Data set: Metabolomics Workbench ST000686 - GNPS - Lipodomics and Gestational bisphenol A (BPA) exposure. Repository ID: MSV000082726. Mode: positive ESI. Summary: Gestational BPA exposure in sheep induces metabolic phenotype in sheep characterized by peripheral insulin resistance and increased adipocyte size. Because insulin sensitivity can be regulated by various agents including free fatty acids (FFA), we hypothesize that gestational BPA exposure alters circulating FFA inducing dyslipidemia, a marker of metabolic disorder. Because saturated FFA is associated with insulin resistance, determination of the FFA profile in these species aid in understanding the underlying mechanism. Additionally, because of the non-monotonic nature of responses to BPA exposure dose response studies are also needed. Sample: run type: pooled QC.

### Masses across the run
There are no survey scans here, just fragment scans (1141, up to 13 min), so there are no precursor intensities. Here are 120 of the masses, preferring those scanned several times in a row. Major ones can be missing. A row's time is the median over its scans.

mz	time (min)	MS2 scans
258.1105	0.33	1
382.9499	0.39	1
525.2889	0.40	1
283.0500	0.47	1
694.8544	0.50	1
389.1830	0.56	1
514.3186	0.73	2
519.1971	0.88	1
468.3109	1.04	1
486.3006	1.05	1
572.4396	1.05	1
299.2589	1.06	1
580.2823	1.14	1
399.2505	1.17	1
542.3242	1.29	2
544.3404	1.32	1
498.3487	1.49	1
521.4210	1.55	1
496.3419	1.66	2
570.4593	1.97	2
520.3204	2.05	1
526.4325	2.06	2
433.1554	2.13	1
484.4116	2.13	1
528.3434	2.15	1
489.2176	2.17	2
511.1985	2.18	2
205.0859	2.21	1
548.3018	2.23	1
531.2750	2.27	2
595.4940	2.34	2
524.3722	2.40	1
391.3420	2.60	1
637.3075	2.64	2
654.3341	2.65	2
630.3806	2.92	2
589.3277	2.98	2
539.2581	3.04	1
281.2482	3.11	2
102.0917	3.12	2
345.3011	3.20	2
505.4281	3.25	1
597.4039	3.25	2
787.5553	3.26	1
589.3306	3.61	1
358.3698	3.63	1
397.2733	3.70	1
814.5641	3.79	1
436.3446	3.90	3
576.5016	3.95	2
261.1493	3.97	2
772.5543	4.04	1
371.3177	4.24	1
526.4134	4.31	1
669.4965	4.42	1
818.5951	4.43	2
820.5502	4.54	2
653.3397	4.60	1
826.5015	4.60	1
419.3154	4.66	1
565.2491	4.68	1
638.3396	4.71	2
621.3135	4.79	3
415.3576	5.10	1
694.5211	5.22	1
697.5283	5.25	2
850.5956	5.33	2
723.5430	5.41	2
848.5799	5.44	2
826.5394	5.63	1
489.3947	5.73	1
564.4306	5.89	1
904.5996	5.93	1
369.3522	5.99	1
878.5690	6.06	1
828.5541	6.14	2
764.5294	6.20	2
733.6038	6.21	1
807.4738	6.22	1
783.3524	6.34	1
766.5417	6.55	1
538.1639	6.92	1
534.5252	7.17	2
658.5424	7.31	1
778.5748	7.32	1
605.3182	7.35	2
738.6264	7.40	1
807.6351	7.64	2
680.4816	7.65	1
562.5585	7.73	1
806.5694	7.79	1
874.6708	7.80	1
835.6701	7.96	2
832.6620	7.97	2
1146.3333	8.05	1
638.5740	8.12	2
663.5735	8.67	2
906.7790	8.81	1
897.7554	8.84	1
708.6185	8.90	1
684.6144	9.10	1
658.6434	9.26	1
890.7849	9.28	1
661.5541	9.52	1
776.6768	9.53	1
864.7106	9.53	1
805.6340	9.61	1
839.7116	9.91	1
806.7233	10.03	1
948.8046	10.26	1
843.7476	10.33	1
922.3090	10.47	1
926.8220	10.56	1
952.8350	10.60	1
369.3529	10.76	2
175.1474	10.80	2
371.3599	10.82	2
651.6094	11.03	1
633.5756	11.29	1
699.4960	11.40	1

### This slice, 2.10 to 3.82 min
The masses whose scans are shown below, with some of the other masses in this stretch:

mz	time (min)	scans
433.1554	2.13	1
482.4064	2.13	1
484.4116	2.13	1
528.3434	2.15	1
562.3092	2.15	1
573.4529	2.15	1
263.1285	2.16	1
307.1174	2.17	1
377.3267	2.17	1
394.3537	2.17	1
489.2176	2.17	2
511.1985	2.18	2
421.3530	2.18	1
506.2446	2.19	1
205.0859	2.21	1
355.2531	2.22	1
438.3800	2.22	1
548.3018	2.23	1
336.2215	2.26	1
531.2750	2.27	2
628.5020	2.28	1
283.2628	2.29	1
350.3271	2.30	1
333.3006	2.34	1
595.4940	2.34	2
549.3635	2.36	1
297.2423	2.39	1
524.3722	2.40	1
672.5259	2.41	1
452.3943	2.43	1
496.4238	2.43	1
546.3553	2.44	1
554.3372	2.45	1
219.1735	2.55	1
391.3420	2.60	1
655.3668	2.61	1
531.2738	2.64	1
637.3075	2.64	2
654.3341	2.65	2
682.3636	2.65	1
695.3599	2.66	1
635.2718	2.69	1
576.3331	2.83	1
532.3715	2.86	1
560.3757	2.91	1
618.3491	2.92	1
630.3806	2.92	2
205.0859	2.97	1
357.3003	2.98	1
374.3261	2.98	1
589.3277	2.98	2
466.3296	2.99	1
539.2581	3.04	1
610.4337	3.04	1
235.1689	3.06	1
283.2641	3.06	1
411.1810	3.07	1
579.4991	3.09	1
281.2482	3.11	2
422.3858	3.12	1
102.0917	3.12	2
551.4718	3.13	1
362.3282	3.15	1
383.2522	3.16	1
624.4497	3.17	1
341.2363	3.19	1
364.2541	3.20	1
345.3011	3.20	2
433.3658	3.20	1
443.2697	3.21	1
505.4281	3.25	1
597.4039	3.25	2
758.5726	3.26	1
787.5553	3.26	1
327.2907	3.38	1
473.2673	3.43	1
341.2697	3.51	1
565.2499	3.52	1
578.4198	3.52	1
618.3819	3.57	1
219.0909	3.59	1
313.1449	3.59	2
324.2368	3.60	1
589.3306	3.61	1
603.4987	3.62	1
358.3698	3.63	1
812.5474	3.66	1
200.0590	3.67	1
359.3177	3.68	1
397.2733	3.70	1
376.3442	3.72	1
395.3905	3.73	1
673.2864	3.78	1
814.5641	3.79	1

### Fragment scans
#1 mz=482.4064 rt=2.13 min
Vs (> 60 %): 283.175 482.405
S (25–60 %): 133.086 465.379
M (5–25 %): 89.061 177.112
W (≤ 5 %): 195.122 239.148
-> C25H56NO7+; most likely C25H52O7 as [M+NH4]+. No structure assigned. Estimated probability 0.94. Likely class: Organooxygen compounds.
Candidates for C25H52O7 [M+NH4]+, with the chance of each: CCCCCCCCCCCCCOCCOCCOCCOCCOCCOCCO (0.22); CCCCCCCCCCCC(C)OCCOCCOCCOCCOCCOCCO (in silico) (0.10); not listed (0.68)
Peak assignments: m/z 283.175 C12H27O7+ loss of C13H29N; m/z 465.379 C25H53O7+ loss of NH3; m/z 482.405 precursor

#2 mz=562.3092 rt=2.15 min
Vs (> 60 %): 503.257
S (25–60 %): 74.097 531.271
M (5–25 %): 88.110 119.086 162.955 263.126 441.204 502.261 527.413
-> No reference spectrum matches. No confident formula. By mass alone: 119.086 C9H11+, 74.097 C4H12N+.

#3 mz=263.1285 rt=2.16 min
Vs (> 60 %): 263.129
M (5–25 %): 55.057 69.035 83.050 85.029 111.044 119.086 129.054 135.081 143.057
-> The ion is C15H19O4+. Estimated probability 0.91.
Peak assignments: m/z 69.035 C4H5O+ loss of C11H14O3; m/z 83.050 C5H7O+ loss of C10H12O3; m/z 85.029 C4H5O2+ loss of C11H14O2; m/z 111.044 C6H7O2+ loss of C9H12O2; m/z 119.086 C9H11+ loss of C6H8O4; m/z 129.054 C6H9O3+ loss of C9H10O; m/z 135.081 C9H11O+ loss of C6H8O3; m/z 263.129 precursor

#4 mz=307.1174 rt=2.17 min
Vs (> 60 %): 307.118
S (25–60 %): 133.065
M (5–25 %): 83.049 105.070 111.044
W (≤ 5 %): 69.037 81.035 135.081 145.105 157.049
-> The ion is C16H19O6+. Estimated probability 0.96.
Peak assignments: m/z 83.049 C5H7O+; m/z 105.070 C8H9+; m/z 111.044 C6H7O2+ loss of C10H12O4; m/z 133.065 C9H9O+ loss of C7H10O5; m/z 135.081 C9H11O+ loss of C7H8O5; m/z 157.049 C7H9O4+ loss of C9H10O2; m/z 307.118 precursor

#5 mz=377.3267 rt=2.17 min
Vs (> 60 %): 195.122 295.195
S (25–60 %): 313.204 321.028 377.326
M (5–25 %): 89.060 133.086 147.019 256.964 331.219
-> Tentatively 2-[2-[2-(2-tridecoxyethoxy)ethoxy]ethoxy]ethanol, CCCCCCCCCCCCCOCCOCCOCCOCCO or a related isomer (C21H44O5, [M+H]+).

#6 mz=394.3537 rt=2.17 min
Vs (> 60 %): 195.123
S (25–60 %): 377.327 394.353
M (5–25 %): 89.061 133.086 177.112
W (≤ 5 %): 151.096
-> Comes out with scan 5, and the two masses fit one molecule, C21H44O5, as [M+H]+ there and [M+NH4]+ here. So this ion is probably C21H48NO5+.
Candidates for C21H44O5 [M+NH4]+, with the chance of each: 2-[2-[2-(2-tridecoxyethoxy)ethoxy]ethoxy]ethanol, CCCCCCCCCCCCCOCCOCCOCCOCCO (0.26); 2-[2-[2-[2-(11-methyldodecoxy)ethoxy]ethoxy]ethoxy]ethanol, CC(C)CCCCCCCCCCOCCOCCOCCOCCO (0.03); not listed (0.71)
Peak assignments: m/z 151.096 C6H15O4+; m/z 195.123 C8H19O5+ loss of C13H29N; m/z 377.327 C21H45O5+ loss of NH3; m/z 394.353 precursor

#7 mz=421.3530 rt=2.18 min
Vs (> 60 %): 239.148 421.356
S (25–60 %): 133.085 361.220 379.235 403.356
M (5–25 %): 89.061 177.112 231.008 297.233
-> The ion is C23H49O6+. This ion alone may not settle the call. Estimated probability 0.94.
Peak assignments: m/z 239.148 C10H23O6+ loss of C13H26; m/z 421.356 precursor

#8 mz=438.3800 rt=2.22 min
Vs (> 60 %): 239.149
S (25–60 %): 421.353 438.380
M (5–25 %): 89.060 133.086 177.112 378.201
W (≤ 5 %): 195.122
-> C23H52NO6+; most likely C23H48O6 as [M+NH4]+. No structure assigned. Estimated probability 0.98. Likely class: Organooxygen compounds.
Candidates for C23H48O6 [M+NH4]+, with the chance of each: 2-[2-[2-[2-(2-tridecoxyethoxy)ethoxy]ethoxy]ethoxy]ethanol, CCCCCCCCCCCCCOCCOCCOCCOCCOCCO (0.20); CCCCCCCCCCCC(C)OCCOCCOCCOCCOCCO (in silico) (0.08); CC(C)CC(C)CCCC(C)CCOCCOCCOCCOCCOCCO (0.03); not listed (0.69)
Peak assignments: m/z 239.149 C10H23O6+ loss of C13H29N; m/z 421.353 C23H49O6+ loss of NH3; m/z 438.380 precursor

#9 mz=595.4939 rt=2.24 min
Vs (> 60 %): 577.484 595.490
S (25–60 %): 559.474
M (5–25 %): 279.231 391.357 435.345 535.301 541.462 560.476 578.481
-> C36H67O6+; most likely C36H66O6 as [M+H]+. No structure assigned. Estimated probability 0.85.
Peak assignments: m/z 279.231 C18H31O2+; m/z 391.357 C26H47O2+; m/z 435.345 C27H47O4+ loss of C9H20O2; m/z 541.462 C36H61O3+ loss of 3 H2O; m/z 559.474 C36H63O4+ loss of 2 H2O; m/z 577.484 C36H65O5+ loss of H2O; m/z 595.490 precursor

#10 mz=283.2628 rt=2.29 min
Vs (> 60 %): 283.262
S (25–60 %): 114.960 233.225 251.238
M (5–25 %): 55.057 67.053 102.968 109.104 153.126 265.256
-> Probably FA 17:1 methyl ester, C18H34O2, as [M+H]+.

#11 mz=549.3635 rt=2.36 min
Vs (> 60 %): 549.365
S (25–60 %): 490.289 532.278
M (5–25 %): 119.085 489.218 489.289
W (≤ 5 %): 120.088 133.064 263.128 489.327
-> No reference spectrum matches. No confident formula. Losses from the precursor: C3H9N to 490.289. By mass alone: 119.085 C9H11+.

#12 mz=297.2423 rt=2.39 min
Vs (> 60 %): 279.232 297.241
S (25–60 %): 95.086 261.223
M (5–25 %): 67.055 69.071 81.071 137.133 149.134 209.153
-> C18H33O3+; most likely C18H32O3 as [M+H]+. No structure assigned. Estimated probability 0.84.
Peak assignments: m/z 67.055 C5H7+; m/z 69.071 C5H9+; m/z 81.071 C6H9+; m/z 95.086 C7H11+; m/z 137.133 C10H17+ loss of C8H16O3; m/z 209.153 C13H21O2+ loss of C5H12O; m/z 261.223 C18H29O+ loss of 2 H2O; m/z 279.232 C18H31O2+ loss of H2O; m/z 297.241 precursor

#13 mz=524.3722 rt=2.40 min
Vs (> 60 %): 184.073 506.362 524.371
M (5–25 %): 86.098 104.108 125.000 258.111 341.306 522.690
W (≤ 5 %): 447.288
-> [M+H]+ of LPC 18:0, C26H54NO7P (rule-based lipid annotation). The spectrum gives chain length, not branching or attachment site.
Peak assignments: m/z 86.098 C5H12N+; m/z 104.108 C5H14NO+; m/z 125.000 C2H6O4P+; m/z 184.073 C5H15NO4P+; m/z 341.306 C21H41O3+ loss of C5H14NO4P; m/z 447.288 C23H44O6P+; m/z 506.362 C26H53NO6P+ loss of H2O; m/z 524.371 precursor

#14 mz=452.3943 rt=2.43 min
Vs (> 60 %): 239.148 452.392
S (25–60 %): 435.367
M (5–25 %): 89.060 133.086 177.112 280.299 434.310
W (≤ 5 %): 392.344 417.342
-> C24H54NO6+; most likely C24H50O6 as [M+NH4]+. No structure assigned. Estimated probability 0.97. Likely class: Organooxygen compounds.
Candidates for C24H50O6 [M+NH4]+, with the chance of each: CCCCCCCCCCCCCCOCCOCCOCCOCCOCCO (0.43); CCCCCCCCCCCCC(C)OCCOCCOCCOCCOCCO (in silico) (0.05); not listed (0.52)
Peak assignments: m/z 239.148 C10H23O6+; m/z 435.367 C24H51O6+ loss of NH3; m/z 452.392 precursor

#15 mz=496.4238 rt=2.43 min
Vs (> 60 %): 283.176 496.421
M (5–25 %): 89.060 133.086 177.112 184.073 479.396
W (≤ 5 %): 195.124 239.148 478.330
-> C26H58NO7+; most likely C26H54O7 as [M+NH4]+. No structure assigned. Estimated probability 0.99. Likely class: Organooxygen compounds.
Peak assignments: m/z 283.176 C12H27O7+; m/z 479.396 C26H55O7+ loss of NH3; m/z 496.421 precursor

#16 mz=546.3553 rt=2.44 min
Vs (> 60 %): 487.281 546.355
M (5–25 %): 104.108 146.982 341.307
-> Elutes with scan 13, and together they fit one molecule, C26H54NO7P, as [M+H]+ there and [M+Na]+ here. [M+Na]+ of LPC 18:0, C26H54NO7P; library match, given at the level the spectrum supports. (lysophosphatidylcholine).
Peak assignments: m/z 104.108 C5H14NO+; m/z 146.982 C2H5NaO4P+; m/z 341.307 C21H41O3+; m/z 487.281 C23H45NaO7P+ loss of C3H9N; m/z 546.355 precursor

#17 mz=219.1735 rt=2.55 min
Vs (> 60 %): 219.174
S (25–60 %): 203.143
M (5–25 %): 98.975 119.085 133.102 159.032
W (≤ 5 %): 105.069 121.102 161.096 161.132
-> The ion is C15H23O+. Estimated probability 1.00.
Peak assignments: m/z 105.069 C8H9+ loss of C7H14O; m/z 119.085 C9H11+ loss of C6H12O; m/z 121.102 C9H13+ loss of C6H10O; m/z 133.102 C10H13+ loss of C5H10O; m/z 161.096 C11H13O+ loss of C4H10; m/z 161.132 C12H17+ loss of C3H6O; m/z 203.143 C14H19O+ loss of CH4; m/z 219.174 precursor

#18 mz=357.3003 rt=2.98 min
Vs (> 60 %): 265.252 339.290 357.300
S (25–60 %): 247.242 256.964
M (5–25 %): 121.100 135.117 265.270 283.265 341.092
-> C21H41O4+; most likely C21H40O4 as [M+H]+. No structure assigned. Estimated probability 0.97. Likely class: Glycerolipids.
Peak assignments: m/z 121.100 C9H13+; m/z 135.117 C10H15+; m/z 247.242 C18H31+; m/z 265.252 C18H33O+ loss of C3H8O3; m/z 283.265 C18H35O2+ loss of C3H6O2; m/z 339.290 C21H39O3+ loss of H2O; m/z 357.300 precursor

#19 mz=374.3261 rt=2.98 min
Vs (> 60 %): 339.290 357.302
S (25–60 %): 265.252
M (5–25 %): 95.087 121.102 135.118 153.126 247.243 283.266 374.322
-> Comes out with scan 18, and the two masses fit one molecule, C21H40O4, as [M+H]+ there and [M+NH4]+ here. Probably MG 18:1, C21H40O4, as [M+NH4]+. Estimated probability 0.90.
Peak assignments: m/z 95.087 C7H11+; m/z 121.102 C9H13+; m/z 135.118 C10H15+; m/z 153.126 C10H17O+; m/z 247.243 C18H31+; m/z 265.252 C18H33O+; m/z 339.290 C21H39O3+ loss of H2O + NH3; m/z 357.302 C21H41O4+ loss of NH3; m/z 374.322 precursor

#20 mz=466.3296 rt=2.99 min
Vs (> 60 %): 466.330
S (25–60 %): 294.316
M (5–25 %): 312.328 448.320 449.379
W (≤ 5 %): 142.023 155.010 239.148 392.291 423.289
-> C23H49NO6P+; most likely C23H48NO6P as [M+H]+. No structure assigned. Estimated probability 0.96. Likely class: Glycerophospholipids.
Peak assignments: m/z 155.010 C3H8O5P+; m/z 294.316 C20H40N+ loss of C3H9O6P; m/z 312.328 C20H42NO+ loss of C3H7O5P; m/z 392.291 C20H43NO4P+ loss of C3H6O2; m/z 448.320 C23H47NO5P+ loss of H2O; m/z 466.330 precursor

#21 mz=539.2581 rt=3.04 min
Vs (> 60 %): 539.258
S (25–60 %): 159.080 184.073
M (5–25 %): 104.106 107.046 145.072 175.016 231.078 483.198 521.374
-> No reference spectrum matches. No confident formula. By mass alone: 104.106 C5H14NO+.

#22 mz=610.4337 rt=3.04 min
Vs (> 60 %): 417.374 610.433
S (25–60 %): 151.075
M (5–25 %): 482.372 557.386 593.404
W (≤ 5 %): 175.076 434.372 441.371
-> C34H60NO8+; most likely C34H56O8 as [M+NH4]+. No structure assigned. Estimated probability 1.00. Likely class: Prenol lipids.
Candidates for C34H56O8 [M+NH4]+, with the chance of each: Cc1c(OC2OC(C(=O)O)C(O)C(O)C2O)cc2c(c1C)OC(C)(CCCC(C)CCCC(C)CCCC(C)C)CC2 (in silico) (0.19); not listed (0.81)
Peak assignments: m/z 151.075 C9H11O2+; m/z 175.076 C11H11O2+; m/z 417.374 C28H49O2+ loss of C6H11NO6; m/z 441.371 C30H49O2+ loss of C4H11NO6; m/z 482.372 C24H52NO8+ loss of C10H8; m/z 557.386 C34H53O6+ loss of 2 H2O + NH3; m/z 593.404 C34H57O8+ loss of NH3; m/z 610.433 precursor

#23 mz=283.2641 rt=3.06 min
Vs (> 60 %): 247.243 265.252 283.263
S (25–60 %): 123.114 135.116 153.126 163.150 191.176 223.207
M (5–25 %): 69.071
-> The ion is C18H35O2+. Estimated probability 1.00. Likely class: Fatty Acyls. Possibly formed in the source.
Peak assignments: m/z 69.071 C5H9+; m/z 135.116 C10H15+; m/z 153.126 C10H17O+ loss of C8H18O; m/z 223.207 C15H27O+ loss of C3H8O; m/z 247.243 C18H31+ loss of 2 H2O; m/z 265.252 C18H33O+ loss of H2O; m/z 283.263 precursor

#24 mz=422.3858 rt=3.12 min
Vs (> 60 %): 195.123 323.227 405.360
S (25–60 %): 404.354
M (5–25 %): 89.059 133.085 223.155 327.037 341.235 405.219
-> Tentatively 2-[2-[2-(2-pentadecoxyethoxy)ethoxy]ethoxy]ethanol, CCCCCCCCCCCCCCCOCCOCCOCCOCCO or a related isomer (C23H48O5, [M+NH4]+). Estimated probability 0.50.
Candidates for C23H48O5 [M+NH4]+, with the chance of each: 2-[2-[2-(2-pentadecoxyethoxy)ethoxy]ethoxy]ethanol, CCCCCCCCCCCCCCCOCCOCCOCCOCCO (0.40); not listed (0.60)
Peak assignments: m/z 195.123 C8H19O5+; m/z 223.155 C10H23O5+ loss of C13H29N; m/z 405.360 C23H49O5+ loss of NH3

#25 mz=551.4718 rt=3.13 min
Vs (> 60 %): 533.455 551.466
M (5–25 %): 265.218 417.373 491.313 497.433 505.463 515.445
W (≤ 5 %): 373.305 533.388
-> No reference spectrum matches. Candidate ion formulas, none certain: C34H63O5+ 0.50.

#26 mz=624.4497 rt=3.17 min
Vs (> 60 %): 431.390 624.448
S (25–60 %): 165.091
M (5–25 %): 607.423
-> C35H62NO8+; most likely C35H58O8 as [M+NH4]+. No structure assigned. Estimated probability 1.00. Likely class: Prenol lipids.
Candidates for C35H58O8 [M+NH4]+, with the chance of each: Cc1c(C)c2c(c(C)c1OC1OC(C(=O)O)C(O)C(O)C1O)CCC(C)(CCCC(C)CCCC(C)CCCC(C)C)O2 (in silico) (0.23); not listed (0.77)
Peak assignments: m/z 165.091 C10H13O2+; m/z 431.390 C29H51O2+ loss of C6H11NO6; m/z 607.423 C35H59O8+ loss of NH3; m/z 624.448 precursor

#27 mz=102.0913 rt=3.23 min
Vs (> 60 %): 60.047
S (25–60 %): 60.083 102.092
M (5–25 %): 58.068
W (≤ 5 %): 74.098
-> Tentative composition C5H12NO+.

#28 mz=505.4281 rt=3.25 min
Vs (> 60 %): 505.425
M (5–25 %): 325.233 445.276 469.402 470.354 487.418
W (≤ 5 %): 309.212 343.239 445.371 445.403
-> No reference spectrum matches. No confident formula. Losses from the precursor: H2O to 487.418.

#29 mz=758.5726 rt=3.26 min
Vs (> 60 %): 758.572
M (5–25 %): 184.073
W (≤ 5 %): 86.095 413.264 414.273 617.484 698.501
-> phosphatidylcholine; PC 34:2; C42H80NO8P; [M+H]+.
Peak assignments: m/z 184.073 C5H15NO4P+; m/z 413.264 C19H42O7P+; m/z 758.572 precursor

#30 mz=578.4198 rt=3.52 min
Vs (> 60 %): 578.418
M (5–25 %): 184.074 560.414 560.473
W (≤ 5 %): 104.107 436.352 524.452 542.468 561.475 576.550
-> Level 3: LPC 22:1 | C30H60NO7P | [M+H]+.
Peak assignments: m/z 104.107 C5H14NO+; m/z 184.074 C5H15NO4P+; m/z 436.352 C23H51NO4P+ loss of C7H10O3; m/z 578.418 precursor

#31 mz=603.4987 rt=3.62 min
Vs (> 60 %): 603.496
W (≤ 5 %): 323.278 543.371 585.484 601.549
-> Tentative composition C38H67O5+.

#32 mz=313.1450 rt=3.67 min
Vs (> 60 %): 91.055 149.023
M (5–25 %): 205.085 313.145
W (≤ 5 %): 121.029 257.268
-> Benzyl butyl phthalate, CCCCOC(=O)c1ccccc1C(=O)OCc1ccccc1 or a close isomer (C19H20O4, [M+H]+). Estimated probability 0.96. Likely class: Benzene and substituted derivatives.
Candidates for C19H20O4 [M+H]+, with the chance of each: Benzyl butyl phthalate, CCCCOC(=O)c1ccccc1C(=O)OCc1ccccc1 (0.42); not listed (0.58)
Peak assignments: m/z 91.055 C7H7+; m/z 121.029 C7H5O2+ loss of C12H16O2; m/z 149.023 C8H5O3+ loss of C11H16O; m/z 205.085 C12H13O3+ loss of C7H8O; m/z 313.145 precursor

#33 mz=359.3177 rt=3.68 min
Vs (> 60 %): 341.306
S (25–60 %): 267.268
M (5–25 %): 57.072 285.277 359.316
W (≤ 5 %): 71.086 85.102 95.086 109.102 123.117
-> C21H42O4, [M+H]+: MG 18:0 or an isomer (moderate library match). Belongs to monoacylglycerol.
Peak assignments: m/z 71.086 C5H11+; m/z 85.102 C6H13+; m/z 95.086 C7H11+; m/z 109.102 C8H13+; m/z 123.117 C9H15+; m/z 267.268 C18H35O+ loss of C3H8O3; m/z 285.277 C18H37O2+ loss of C3H6O2; m/z 341.306 C21H41O3+ loss of H2O; m/z 359.316 precursor

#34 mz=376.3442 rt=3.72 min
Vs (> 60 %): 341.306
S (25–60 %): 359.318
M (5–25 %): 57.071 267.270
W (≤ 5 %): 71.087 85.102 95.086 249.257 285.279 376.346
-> Appears at about the same time as scan 33, and together they fit one molecule, C21H42O4, as [M+H]+ there and [M+NH4]+ here. That would make the ion C21H46NO4+.
Peak assignments: m/z 71.087 C5H11+; m/z 95.086 C7H11+; m/z 249.257 C18H33+; m/z 267.270 C18H35O+; m/z 285.279 C18H37O2+ loss of C3H9NO2; m/z 341.306 C21H41O3+ loss of H2O + NH3; m/z 359.318 C21H43O4+ loss of NH3; m/z 376.346 precursor

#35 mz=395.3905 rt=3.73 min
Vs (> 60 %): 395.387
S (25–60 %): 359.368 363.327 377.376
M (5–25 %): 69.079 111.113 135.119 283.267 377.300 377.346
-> Tentative composition C26H51O2+.

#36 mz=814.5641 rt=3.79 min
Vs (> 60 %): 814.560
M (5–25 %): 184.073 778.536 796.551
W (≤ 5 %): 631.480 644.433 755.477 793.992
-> Tentative composition C44H81NO10P+. Estimated probability 0.83. Likely class: Glycerophospholipids.
Peak assignments: m/z 184.073 C5H15NO4P+; m/z 778.536 C44H77NO8P+ loss of 2 H2O; m/z 796.551 C44H79NO9P+ loss of H2O; m/z 814.560 precursor

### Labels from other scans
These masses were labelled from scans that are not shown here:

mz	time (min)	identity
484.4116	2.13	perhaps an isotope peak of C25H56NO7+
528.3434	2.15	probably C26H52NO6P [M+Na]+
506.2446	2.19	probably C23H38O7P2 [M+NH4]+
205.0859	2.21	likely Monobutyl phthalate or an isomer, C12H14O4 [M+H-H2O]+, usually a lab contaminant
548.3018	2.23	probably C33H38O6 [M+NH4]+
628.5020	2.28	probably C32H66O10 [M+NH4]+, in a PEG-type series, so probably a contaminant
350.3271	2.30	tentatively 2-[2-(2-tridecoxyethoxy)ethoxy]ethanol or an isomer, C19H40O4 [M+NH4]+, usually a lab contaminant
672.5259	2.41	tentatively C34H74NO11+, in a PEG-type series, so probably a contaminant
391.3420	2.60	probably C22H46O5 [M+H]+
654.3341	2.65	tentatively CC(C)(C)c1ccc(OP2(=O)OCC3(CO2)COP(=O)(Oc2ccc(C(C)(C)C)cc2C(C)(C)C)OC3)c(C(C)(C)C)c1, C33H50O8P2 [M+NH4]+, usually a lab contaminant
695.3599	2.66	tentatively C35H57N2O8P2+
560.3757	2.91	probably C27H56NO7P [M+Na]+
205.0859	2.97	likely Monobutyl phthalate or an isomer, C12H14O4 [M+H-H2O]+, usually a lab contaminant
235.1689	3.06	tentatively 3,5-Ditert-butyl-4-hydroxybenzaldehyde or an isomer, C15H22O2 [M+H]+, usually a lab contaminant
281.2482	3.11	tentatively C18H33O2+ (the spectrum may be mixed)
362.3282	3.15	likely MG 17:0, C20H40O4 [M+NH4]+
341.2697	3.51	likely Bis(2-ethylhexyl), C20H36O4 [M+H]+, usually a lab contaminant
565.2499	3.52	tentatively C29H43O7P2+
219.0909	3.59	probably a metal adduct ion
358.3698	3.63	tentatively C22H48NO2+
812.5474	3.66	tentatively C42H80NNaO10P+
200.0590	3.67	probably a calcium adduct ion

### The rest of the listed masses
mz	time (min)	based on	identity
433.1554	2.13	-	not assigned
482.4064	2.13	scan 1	probably C25H52O7 [M+NH4]+, in a PEG-type series, so probably a contaminant
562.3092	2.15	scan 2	not assigned
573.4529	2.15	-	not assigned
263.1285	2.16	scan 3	C15H19O4+
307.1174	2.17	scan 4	C16H19O6+
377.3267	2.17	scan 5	tentatively 2-[2-[2-(2-tridecoxyethoxy)ethoxy]ethoxy]ethanol or an isomer, C21H44O5 [M+H]+, usually a lab contaminant
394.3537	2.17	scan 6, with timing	probably [M+NH4]+ of the molecule that gives 377.3267 (C21H44O5), usually a lab contaminant
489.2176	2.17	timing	probably [M+H]+ of the molecule that gives 506.2446 (C23H38O7P2)
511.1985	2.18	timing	probably [M+Na]+ of the molecule that gives 506.2446 (C23H38O7P2)
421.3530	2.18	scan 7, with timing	probably [M+H]+ of the molecule that gives 438.3800 (C23H48O6), in a PEG-type series, so probably a contaminant
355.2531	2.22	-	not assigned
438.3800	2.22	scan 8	probably C23H48O6 [M+NH4]+, in a PEG-type series, so probably a contaminant
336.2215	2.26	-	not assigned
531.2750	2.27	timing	probably [M+H]+ of the molecule that gives 548.3018 (C33H38O6)
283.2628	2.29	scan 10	likely FA 17:1 methyl ester, C18H34O2 [M+H]+
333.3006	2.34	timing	probably [M+H]+ of the molecule that gives 350.3271 (tentatively 2-[2-(2-tridecoxyethoxy)ethoxy]ethanol or an isomer), usually a lab contaminant
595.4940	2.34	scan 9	probably C36H66O6 [M+H]+
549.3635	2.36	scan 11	not assigned
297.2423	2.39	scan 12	probably C18H32O3 [M+H]+
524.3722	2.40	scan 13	LPC 18:0, C26H54NO7P [M+H]+
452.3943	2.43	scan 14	probably C24H50O6 [M+NH4]+, in a PEG-type series, so probably a contaminant
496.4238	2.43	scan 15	probably C26H54O7 [M+NH4]+, in a PEG-type series, so probably a contaminant
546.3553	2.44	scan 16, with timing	probably [M+Na]+ of the molecule that gives 524.3722 (LPC 18:0)
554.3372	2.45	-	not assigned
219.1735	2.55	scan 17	C15H23O+
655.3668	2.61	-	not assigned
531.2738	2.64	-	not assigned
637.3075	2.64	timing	probably [M+H]+ of the molecule that gives 654.3341 (C33H50O8P2), usually a lab contaminant
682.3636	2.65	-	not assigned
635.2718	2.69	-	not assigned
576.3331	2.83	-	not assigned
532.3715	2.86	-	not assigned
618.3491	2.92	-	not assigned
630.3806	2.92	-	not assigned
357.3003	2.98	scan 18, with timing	probably [M+H]+ of the molecule that gives 374.3261 (likely MG 18:1)
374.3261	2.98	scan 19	likely MG 18:1, C21H40O4 [M+NH4]+
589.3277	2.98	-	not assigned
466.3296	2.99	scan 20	probably C23H48NO6P [M+H]+
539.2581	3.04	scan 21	not assigned
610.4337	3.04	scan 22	probably C34H56O8 [M+NH4]+
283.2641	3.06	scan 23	C18H35O2+
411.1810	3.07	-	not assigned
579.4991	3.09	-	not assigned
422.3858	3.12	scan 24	tentatively 2-[2-[2-(2-pentadecoxyethoxy)ethoxy]ethoxy]ethanol or an isomer, C23H48O5 [M+NH4]+, usually a lab contaminant
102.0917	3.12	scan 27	tentatively C5H12NO+
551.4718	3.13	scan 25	not assigned
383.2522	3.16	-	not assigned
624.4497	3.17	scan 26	probably C35H58O8 [M+NH4]+
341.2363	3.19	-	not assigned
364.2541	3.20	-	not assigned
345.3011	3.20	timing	probably [M+H]+ of the molecule that gives 362.3282 (likely MG 17:0)
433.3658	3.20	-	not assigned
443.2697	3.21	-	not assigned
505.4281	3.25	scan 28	not assigned
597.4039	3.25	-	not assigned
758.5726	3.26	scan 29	PC 34:2, C42H80NO8P [M+H]+
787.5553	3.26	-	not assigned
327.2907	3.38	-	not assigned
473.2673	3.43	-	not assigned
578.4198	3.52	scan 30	LPC 22:1, C30H60NO7P [M+H]+
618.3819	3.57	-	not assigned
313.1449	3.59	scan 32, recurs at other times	Benzyl butyl phthalate or an isomer, C19H20O4 [M+H]+, usually a lab contaminant (perhaps background, or a peak's tail)
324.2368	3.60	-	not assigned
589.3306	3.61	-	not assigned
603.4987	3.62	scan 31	tentatively C38H67O5+
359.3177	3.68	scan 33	tentatively MG 18:0 or an isomer, C21H42O4 [M+H]+
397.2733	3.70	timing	probably [M+K]+ of the molecule that gives 359.3177 (tentatively MG 18:0 or an isomer)
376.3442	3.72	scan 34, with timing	probably [M+NH4]+ of the molecule that gives 359.3177 (tentatively MG 18:0 or an isomer)
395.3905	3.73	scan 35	tentatively C26H51O2+
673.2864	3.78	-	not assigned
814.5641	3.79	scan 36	tentatively C44H81NO10P+

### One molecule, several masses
- At 2.17 min, 2 masses probably come from one molecule, tentatively 2-[2-[2-(2-tridecoxyethoxy)ethoxy]ethoxy]ethanol or an isomer (C21H44O5), usually a lab contaminant: 377.3267 [M+H]+ and 394.3537 [M+NH4]+.
- At 2.19 min, 3 masses probably come from one molecule, C23H38O7P2: 506.2446 [M+NH4]+, 489.2176 [M+H]+ and 511.1985 [M+Na]+.
- At 2.22 min, 2 masses probably come from one molecule, C23H48O6, in a PEG-type series, so probably a contaminant: 438.3800 [M+NH4]+ and 421.3530 [M+H]+.
- At 2.23 min, 2 masses probably come from one molecule, C33H38O6: 548.3018 [M+NH4]+ and 531.2750 [M+H]+.
- At 2.30 min, 2 masses probably come from one molecule, tentatively 2-[2-(2-tridecoxyethoxy)ethoxy]ethanol or an isomer (C19H40O4), usually a lab contaminant: 350.3271 [M+NH4]+ and 333.3006 [M+H]+.
- At 2.40 min, 2 masses probably come from one molecule, LPC 18:0 (C26H54NO7P): 524.3722 [M+H]+ and 546.3553 [M+Na]+.
- At 2.65 min, 2 masses probably come from one molecule, tentatively CC(C)(C)c1ccc(OP2(=O)OCC3(CO2)COP(=O)(Oc2ccc(C(C)(C)C)cc2C(C)(C)C)OC3)c(C(C)(C)C)c1 (C33H50O8P2), usually a lab contaminant: 654.3341 [M+NH4]+ and 637.3075 [M+H]+.
- At 2.98 min, 2 masses probably come from one molecule, likely MG 18:1 (C21H40O4): 374.3261 [M+NH4]+ and 357.3003 [M+H]+.
- At 3.15 min, 2 masses probably come from one molecule, likely MG 17:0 (C20H40O4): 362.3282 [M+NH4]+ and 345.3011 [M+H]+.
- At 3.68 min, 3 masses probably come from one molecule, tentatively MG 18:0 or an isomer (C21H42O4): 359.3177 [M+H]+, 376.3442 [M+NH4]+ and 397.2733 [M+K]+.